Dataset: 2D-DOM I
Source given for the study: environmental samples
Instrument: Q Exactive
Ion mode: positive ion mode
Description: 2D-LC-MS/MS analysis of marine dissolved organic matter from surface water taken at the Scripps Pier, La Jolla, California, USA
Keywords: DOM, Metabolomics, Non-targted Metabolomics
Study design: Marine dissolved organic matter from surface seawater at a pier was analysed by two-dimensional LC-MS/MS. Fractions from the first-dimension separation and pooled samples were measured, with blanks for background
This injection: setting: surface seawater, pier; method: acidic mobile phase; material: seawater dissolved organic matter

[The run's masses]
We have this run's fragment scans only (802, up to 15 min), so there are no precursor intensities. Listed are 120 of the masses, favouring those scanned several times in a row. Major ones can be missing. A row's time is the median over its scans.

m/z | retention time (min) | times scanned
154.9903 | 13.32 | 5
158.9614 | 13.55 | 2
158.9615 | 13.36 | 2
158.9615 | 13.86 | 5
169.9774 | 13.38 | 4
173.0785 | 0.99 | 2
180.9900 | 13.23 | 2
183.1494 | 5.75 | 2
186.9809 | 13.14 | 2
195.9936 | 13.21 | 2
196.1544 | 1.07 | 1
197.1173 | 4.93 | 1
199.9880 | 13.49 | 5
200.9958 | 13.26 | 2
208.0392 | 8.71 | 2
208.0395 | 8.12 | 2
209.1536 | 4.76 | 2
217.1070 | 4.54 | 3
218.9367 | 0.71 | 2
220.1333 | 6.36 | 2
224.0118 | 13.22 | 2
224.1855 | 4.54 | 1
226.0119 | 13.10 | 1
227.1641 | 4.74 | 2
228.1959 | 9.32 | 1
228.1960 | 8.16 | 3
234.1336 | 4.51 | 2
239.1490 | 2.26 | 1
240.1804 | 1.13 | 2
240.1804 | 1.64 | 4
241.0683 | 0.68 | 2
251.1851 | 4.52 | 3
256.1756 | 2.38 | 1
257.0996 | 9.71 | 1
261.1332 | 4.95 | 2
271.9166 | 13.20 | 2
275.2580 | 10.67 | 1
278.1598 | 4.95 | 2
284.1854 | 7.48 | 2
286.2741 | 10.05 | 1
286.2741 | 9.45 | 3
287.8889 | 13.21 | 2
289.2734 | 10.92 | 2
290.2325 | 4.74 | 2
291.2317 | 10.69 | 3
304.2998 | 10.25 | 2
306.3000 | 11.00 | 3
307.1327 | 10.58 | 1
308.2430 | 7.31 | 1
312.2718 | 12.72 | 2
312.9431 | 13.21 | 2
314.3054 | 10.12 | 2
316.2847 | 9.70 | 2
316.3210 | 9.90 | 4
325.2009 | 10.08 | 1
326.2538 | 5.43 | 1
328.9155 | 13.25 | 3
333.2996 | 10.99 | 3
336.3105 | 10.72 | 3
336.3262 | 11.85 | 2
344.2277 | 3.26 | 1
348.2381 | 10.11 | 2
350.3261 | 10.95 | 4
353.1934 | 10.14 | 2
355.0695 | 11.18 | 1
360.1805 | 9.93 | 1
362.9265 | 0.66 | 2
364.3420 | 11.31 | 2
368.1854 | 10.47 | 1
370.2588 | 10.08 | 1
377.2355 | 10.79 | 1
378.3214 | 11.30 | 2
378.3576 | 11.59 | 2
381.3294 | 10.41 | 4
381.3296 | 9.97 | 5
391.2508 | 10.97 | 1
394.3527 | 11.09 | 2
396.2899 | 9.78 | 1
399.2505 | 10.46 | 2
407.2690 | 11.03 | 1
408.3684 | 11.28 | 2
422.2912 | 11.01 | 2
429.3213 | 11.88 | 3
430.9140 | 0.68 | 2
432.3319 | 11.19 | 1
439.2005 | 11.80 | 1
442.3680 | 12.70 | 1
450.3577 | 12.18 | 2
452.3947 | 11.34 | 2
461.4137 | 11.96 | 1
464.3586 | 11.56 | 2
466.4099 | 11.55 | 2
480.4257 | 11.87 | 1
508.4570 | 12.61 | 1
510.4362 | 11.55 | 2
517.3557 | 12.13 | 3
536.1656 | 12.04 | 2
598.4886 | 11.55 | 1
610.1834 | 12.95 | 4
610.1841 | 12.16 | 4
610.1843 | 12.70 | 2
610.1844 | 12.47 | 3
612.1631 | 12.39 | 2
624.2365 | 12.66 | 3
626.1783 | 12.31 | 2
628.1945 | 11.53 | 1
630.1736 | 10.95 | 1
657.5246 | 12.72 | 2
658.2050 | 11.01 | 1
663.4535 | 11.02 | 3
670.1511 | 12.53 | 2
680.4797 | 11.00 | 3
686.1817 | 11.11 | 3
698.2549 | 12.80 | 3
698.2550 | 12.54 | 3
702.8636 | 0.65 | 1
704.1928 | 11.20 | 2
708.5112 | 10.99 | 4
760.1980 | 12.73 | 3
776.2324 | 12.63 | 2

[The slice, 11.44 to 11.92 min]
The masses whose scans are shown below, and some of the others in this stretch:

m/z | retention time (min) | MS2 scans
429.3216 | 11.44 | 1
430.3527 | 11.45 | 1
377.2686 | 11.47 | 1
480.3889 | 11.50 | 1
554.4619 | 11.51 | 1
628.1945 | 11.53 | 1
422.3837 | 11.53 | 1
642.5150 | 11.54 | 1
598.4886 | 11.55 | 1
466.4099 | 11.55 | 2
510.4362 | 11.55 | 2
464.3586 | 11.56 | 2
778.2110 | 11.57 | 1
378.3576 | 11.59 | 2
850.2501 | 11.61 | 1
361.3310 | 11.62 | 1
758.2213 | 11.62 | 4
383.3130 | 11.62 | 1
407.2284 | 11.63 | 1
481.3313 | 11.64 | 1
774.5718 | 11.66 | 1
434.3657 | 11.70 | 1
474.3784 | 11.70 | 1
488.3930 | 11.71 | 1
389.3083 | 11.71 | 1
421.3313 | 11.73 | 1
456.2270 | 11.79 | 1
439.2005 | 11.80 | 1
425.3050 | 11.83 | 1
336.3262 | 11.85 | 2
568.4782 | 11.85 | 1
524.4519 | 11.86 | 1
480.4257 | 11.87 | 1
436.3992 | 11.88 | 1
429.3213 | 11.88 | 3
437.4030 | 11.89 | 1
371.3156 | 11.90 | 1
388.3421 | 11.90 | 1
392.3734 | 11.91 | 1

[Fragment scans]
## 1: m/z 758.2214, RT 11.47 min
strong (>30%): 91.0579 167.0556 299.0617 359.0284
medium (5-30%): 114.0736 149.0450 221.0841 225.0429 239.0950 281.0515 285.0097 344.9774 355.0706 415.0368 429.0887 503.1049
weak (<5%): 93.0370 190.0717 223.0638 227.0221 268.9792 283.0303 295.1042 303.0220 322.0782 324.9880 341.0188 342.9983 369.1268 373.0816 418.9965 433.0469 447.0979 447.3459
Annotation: Reads as siloxane background ion.

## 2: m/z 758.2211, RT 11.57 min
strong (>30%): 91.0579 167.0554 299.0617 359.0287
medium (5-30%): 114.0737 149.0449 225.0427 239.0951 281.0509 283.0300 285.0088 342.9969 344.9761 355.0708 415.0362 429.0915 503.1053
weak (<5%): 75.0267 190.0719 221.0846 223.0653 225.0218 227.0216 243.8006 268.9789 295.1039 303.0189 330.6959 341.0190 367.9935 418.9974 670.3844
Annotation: Reads as siloxane background ion.

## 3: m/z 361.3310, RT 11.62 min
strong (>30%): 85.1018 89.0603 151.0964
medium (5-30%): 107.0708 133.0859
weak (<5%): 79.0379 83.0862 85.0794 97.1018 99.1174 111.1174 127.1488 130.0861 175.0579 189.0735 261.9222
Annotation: [M+H]+ of C21H44O4; probably 2-[2-(2-pentadecoxyethoxy)ethoxy]ethanol, CCCCCCCCCCCCCCCOCCOCCOCCO or a near isomer.
Assigned peaks: 85.1018 = C6H13+; 97.1018 = C7H13+; 107.0708 = C4H11O3+; 151.0964 = C6H15O4+

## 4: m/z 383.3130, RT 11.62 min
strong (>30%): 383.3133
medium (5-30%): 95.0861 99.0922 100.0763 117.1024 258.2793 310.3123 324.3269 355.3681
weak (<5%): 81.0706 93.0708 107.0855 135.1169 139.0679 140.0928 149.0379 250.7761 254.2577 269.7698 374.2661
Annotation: Comes out with scan 3, and together they fit one molecule, C21H44O4, as [M+H]+ there and [M+Na]+ here. That would make the ion C21H44NaO4+.

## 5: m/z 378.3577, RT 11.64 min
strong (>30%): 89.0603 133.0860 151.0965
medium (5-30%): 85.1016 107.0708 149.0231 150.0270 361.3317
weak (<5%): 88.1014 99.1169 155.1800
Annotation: Elutes with scan 3, and the two masses fit one molecule, C21H44O4, as [M+H]+ there and [M+NH4]+ here. Tentatively 2-[2-(2-pentadecoxyethoxy)ethoxy]ethanol, CCCCCCCCCCCCCCCOCCOCCOCCO or a related isomer (C21H44O4, [M+NH4]+). Class: Organooxygen compounds.
Assigned peaks: 85.1016 = C6H13+; 107.0708 = C4H11O3+; 151.0965 = C6H15O4+; 361.3317 = C21H45O4+ (NH3 lost)

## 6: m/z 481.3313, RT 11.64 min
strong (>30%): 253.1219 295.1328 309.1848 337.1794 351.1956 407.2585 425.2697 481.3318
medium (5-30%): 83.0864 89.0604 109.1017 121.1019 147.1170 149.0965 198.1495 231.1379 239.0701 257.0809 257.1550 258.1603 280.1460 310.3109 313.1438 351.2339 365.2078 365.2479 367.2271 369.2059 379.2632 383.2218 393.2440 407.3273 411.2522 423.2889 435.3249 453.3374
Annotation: Formula only (level 4): C31H44O4, [M+H]+.
Assigned peaks: 83.0864 = C6H11+; 109.1017 = C8H13+; 121.1019 = C9H13+; 147.1170 = C11H15+; 149.0965 = C10H13O+; 231.1379 = C15H19O2+; 239.0701 = C15H11O3+; 253.1219 = C17H17O2+; 257.0809 = C15H13O4+; 257.1550 = C17H21O2+; 280.1460 = C19H20O2+•; 295.1328 = C19H19O3+; 309.1848 = C21H25O2+; 313.1438 = C19H21O4+; 337.1794 = C22H25O3+; 351.1956 = C23H27O3+; 351.2339 = C24H31O2+; 365.2479 = C25H33O2+; 367.2271 = C24H31O3+; 369.2059 = C23H29O4+; 379.2632 = C26H35O2+; 383.2218 = C24H31O4+ (C7H14 lost); 393.2440 = C26H33O3+ (C5H12O lost); 407.2585 = C27H35O3+ (C4H10O lost); 411.2522 = C26H35O4+ (C5H10 lost); 423.2889 = C28H39O3+ (C3H6O lost); 425.2697 = C27H37O4+ (C4H8 lost); 435.3249 = C30H43O2+ (CH2O2 lost); 453.3374 = C30H45O3+ (CO lost); 481.3318 = C31H45O4+ (precursor)

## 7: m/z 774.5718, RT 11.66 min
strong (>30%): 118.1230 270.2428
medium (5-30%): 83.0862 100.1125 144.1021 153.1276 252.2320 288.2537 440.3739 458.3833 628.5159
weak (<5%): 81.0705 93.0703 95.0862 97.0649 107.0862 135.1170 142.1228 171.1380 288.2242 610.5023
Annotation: Tentatively Rhizoleucinoside, CCCCCCCC(CC(=O)NC(CO)CC(C)C)OC(=O)CC(CCCCCCC)OC(=O)CC(CCCCCCC)OC1OC(C)C(O)C(O)C1O or a related isomer (C42H79NO11, [M+H]+).
Assigned peaks: 83.0862 = C6H11+; 100.1125 = C6H14N+; 118.1230 = C6H16NO+; 144.1021 = C7H14NO2+; 153.1276 = C10H17O+; 171.1380 = C10H19O2+; 252.2320 = C16H30NO+; 270.2428 = C16H32NO2+; 288.2537 = C16H34NO3+; 440.3739 = C26H50NO4+; 458.3833 = C26H52NO5+; 628.5159 = C36H70NO7+

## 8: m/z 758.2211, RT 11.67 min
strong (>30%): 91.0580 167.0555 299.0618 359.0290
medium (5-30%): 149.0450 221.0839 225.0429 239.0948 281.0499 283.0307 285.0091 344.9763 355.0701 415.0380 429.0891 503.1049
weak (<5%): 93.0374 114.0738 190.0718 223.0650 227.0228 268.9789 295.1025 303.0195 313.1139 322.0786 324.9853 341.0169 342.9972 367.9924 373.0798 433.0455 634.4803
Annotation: Reads as siloxane background ion.

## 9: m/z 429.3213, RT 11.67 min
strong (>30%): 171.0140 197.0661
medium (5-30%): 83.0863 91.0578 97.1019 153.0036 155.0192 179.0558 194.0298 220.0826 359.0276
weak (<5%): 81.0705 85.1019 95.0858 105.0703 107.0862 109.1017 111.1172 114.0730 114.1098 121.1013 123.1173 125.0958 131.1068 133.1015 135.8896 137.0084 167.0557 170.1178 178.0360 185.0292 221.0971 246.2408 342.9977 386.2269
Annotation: Low-mass fragments fit 97.1019 C7H13+, 83.0863 C6H11+.

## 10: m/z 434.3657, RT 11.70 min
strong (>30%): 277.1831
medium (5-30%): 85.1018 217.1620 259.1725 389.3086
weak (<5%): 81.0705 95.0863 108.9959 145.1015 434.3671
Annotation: Ion formula probably C24H52NO3S+.
Assigned peaks: 85.1018 = C6H13+; 217.1620 = C12H25OS+; 277.1831 = C14H29O3S+; 389.3086 = C22H45O3S+ (C2H7N lost); 434.3671 = C24H52NO3S+ (precursor)
Possible structures for C24H48O3S [M+NH4]+ (probability): 11% CCCCCCCCCCCCS(=O)CC(=O)OCCCCCCCCCC (in silico); 89% none of these

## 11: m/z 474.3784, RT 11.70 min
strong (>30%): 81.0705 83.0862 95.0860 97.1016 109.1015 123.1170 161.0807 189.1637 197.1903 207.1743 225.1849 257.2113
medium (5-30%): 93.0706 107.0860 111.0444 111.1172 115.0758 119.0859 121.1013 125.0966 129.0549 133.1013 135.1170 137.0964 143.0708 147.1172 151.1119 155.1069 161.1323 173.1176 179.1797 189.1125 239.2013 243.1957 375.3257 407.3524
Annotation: C26H52NO6+; most likely C26H48O6 as [M+NH4]+. No structure assigned.
Assigned peaks: 81.0705 = C6H9+; 83.0862 = C6H11+; 93.0706 = C7H9+; 95.0860 = C7H11+; 97.1016 = C7H13+; 107.0860 = C8H11+; 109.1015 = C8H13+; 111.0444 = C6H7O2+; 111.1172 = C8H15+; 115.0758 = C6H11O2+; 119.0859 = C9H11+; 121.1013 = C9H13+; 123.1170 = C9H15+; 125.0966 = C8H13O+; 129.0549 = C6H9O3+; 133.1013 = C10H13+; 135.1170 = C10H15+; 137.0964 = C9H13O+; 143.0708 = C7H11O3+; 147.1172 = C11H15+; 151.1119 = C10H15O+; 155.1069 = C9H15O2+; 161.0807 = C7H13O4+; 161.1323 = C12H17+; 173.1176 = C9H17O3+; 179.1797 = C13H23+; 189.1125 = C9H17O4+; 189.1637 = C14H21+; 197.1903 = C13H25O+; 207.1743 = C14H23O+; 225.1849 = C14H25O2+; 239.2013 = C15H27O2+; 243.1957 = C14H27O3+; 257.2113 = C15H29O3+; 375.3257 = C25H43O2+

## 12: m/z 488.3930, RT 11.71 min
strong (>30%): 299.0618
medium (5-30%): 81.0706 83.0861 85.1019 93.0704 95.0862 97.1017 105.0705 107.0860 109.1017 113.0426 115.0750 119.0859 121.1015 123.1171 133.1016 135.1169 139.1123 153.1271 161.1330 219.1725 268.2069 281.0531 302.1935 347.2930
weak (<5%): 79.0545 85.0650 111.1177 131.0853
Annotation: Ion formula probably C27H54NO6+. The call may need more than this one scan. Some main peaks are unassigned, so the spectrum may be mixed.

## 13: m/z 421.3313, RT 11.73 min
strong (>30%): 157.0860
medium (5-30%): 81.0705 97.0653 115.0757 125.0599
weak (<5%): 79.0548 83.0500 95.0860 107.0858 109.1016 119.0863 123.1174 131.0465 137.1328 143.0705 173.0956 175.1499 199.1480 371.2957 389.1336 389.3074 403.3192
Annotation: Ion formula C26H45O4+; adduct and structure open.
Assigned peaks: 81.0705 = C6H9+; 97.0653 = C6H9O+; 115.0757 = C6H11O2+; 125.0599 = C7H9O2+; 157.0860 = C8H13O3+

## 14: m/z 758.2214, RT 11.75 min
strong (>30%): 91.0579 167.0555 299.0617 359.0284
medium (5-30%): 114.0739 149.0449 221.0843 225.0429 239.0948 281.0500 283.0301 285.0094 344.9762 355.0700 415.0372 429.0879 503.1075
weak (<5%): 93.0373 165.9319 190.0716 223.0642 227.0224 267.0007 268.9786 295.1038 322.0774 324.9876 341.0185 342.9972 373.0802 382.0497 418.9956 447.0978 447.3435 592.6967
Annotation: Reads as siloxane background ion.

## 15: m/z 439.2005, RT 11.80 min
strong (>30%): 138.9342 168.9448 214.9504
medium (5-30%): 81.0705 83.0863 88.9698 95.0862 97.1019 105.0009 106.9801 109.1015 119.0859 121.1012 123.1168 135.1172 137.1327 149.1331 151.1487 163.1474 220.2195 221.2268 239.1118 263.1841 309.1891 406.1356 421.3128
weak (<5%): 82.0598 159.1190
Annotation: Candidate ion formulas, none certain: C19H37O7P2+ 0.19. Low-mass fragments fit 151.1487 C11H19+, 149.1331 C11H17+, 137.1327 C10H17+, 135.1172 C10H15+, 123.1168 C9H15+, 121.1012 C9H13+, 119.0859 C9H11+, 109.1015 C8H13+, 97.1019 C7H13+, 95.0862 C7H11+, 83.0863 C6H11+, 81.0705 C6H9+.

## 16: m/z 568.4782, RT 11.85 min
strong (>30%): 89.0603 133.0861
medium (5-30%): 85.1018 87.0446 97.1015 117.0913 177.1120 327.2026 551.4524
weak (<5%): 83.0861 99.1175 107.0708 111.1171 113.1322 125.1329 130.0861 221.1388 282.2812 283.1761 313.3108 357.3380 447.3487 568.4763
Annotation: Tentatively CCCCCCCCCCCCCCCCOCCOCCOCCOCCOCCOCCOCCO or a related isomer (C30H62O8, [M+NH4]+). Class: Organooxygen compounds.
Assigned peaks: 83.0861 = C6H11+; 85.1018 = C6H13+; 87.0446 = C4H7O2+; 97.1015 = C7H13+; 117.0913 = C6H13O2+; 327.2026 = C14H31O8+; 551.4524 = C30H63O8+ (NH3 lost); 568.4763 = C30H66NO8+ (precursor)

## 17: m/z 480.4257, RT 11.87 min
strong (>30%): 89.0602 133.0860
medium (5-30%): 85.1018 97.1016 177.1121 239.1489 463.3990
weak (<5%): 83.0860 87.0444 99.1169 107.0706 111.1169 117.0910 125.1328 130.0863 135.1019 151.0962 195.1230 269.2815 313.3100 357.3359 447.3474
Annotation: Tentatively 2-[2-[2-[2-(2-hexadecoxyethoxy)ethoxy]ethoxy]ethoxy]ethanol, CCCCCCCCCCCCCCCCOCCOCCOCCOCCOCCO or a related isomer (C26H54O6, [M+NH4]+).
Assigned peaks: 83.0860 = C6H11+; 85.1018 = C6H13+; 97.1016 = C7H13+; 239.1489 = C10H23O6+; 463.3990 = C26H55O6+ (NH3 lost)

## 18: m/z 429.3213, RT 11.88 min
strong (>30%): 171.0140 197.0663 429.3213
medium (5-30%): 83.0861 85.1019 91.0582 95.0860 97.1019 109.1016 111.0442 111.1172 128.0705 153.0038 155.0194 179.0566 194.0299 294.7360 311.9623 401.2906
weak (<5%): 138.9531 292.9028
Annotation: Losses from the precursor: C2H4 to 401.2906. Low-mass fragments fit 111.1172 C8H15+, 111.0442 C6H7O2+, 109.1016 C8H13+, 97.1019 C7H13+, 95.0860 C7H11+, 85.1019 C6H13+, 83.0861 C6H11+.

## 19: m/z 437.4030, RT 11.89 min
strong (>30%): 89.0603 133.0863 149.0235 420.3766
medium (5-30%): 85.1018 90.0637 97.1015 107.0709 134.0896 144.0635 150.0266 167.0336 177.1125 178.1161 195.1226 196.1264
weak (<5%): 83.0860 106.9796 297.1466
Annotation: Ion formula C24H54NO5+; adduct and structure open. The selected precursor is its M+1 isotope peak.

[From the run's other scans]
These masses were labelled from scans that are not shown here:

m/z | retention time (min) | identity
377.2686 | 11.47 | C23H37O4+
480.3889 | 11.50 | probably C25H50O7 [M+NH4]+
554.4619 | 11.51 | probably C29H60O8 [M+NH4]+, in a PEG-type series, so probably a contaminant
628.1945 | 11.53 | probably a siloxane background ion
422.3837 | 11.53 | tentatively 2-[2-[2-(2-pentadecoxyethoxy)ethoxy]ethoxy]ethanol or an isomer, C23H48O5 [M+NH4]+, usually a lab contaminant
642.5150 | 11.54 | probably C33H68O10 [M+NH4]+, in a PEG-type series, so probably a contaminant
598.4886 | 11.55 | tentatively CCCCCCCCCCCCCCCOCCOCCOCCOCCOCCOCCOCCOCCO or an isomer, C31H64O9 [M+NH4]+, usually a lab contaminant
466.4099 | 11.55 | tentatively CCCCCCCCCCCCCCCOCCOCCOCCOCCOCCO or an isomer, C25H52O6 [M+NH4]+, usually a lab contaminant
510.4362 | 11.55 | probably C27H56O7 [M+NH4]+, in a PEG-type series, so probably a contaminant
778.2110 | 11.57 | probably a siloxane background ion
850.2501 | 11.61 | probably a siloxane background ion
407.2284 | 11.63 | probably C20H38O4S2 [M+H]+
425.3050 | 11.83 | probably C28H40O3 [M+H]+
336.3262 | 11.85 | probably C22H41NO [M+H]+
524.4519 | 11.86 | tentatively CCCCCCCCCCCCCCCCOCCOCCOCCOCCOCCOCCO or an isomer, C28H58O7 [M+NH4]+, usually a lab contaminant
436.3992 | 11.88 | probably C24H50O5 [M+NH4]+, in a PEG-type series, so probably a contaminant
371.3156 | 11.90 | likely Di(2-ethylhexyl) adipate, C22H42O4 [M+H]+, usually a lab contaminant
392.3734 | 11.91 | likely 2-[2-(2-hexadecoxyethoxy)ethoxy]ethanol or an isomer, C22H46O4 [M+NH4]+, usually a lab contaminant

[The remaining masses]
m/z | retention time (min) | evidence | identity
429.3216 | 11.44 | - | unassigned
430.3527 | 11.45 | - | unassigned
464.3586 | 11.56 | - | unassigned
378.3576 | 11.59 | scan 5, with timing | probably [M+NH4]+ of the molecule that gives 361.3310 (likely 2-[2-(2-pentadecoxyethoxy)ethoxy]ethanol or an isomer), usually a lab contaminant
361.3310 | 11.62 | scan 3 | likely 2-[2-(2-pentadecoxyethoxy)ethoxy]ethanol or an isomer, C21H44O4 [M+H]+, usually a lab contaminant
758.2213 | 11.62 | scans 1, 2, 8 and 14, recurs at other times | probably a siloxane background ion (perhaps background, or a peak's tail)
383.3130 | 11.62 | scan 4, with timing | probably [M+Na]+ of the molecule that gives 361.3310 (likely 2-[2-(2-pentadecoxyethoxy)ethoxy]ethanol or an isomer), usually a lab contaminant
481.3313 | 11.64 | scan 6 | probably C31H44O4 [M+H]+
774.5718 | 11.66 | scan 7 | tentatively Rhizoleucinoside or an isomer, C42H79NO11 [M+H]+
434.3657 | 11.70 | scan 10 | tentatively C24H52NO3S+
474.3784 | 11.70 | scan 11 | probably C26H48O6 [M+NH4]+
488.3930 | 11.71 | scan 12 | tentatively C27H54NO6+ (the spectrum may be mixed)
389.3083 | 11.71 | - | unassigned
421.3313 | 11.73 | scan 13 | C26H45O4+
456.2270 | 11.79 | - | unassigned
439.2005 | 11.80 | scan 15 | unassigned
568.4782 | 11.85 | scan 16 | tentatively CCCCCCCCCCCCCCCCOCCOCCOCCOCCOCCOCCOCCO or an isomer, C30H62O8 [M+NH4]+, usually a lab contaminant
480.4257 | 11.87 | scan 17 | tentatively 2-[2-[2-[2-(2-hexadecoxyethoxy)ethoxy]ethoxy]ethoxy]ethanol or an isomer, C26H54O6 [M+NH4]+, usually a lab contaminant
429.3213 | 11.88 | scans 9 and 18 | unassigned
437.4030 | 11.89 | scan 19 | perhaps an isotope peak of C24H54NO5+
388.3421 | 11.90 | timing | probably [M+NH4]+ of the molecule that gives 371.3156 (likely Di(2-ethylhexyl) adipate), usually a lab contaminant

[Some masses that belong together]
- At 11.62 min, 3 masses probably come from one molecule, likely 2-[2-(2-pentadecoxyethoxy)ethoxy]ethanol or an isomer (C21H44O4), usually a lab contaminant: 361.3310 [M+H]+, 383.3130 [M+Na]+ and 378.3576 [M+NH4]+.
- At 11.90 min, 2 masses probably come from one molecule, likely Di(2-ethylhexyl) adipate (C22H42O4), usually a lab contaminant: 371.3156 [M+H]+ and 388.3421 [M+NH4]+.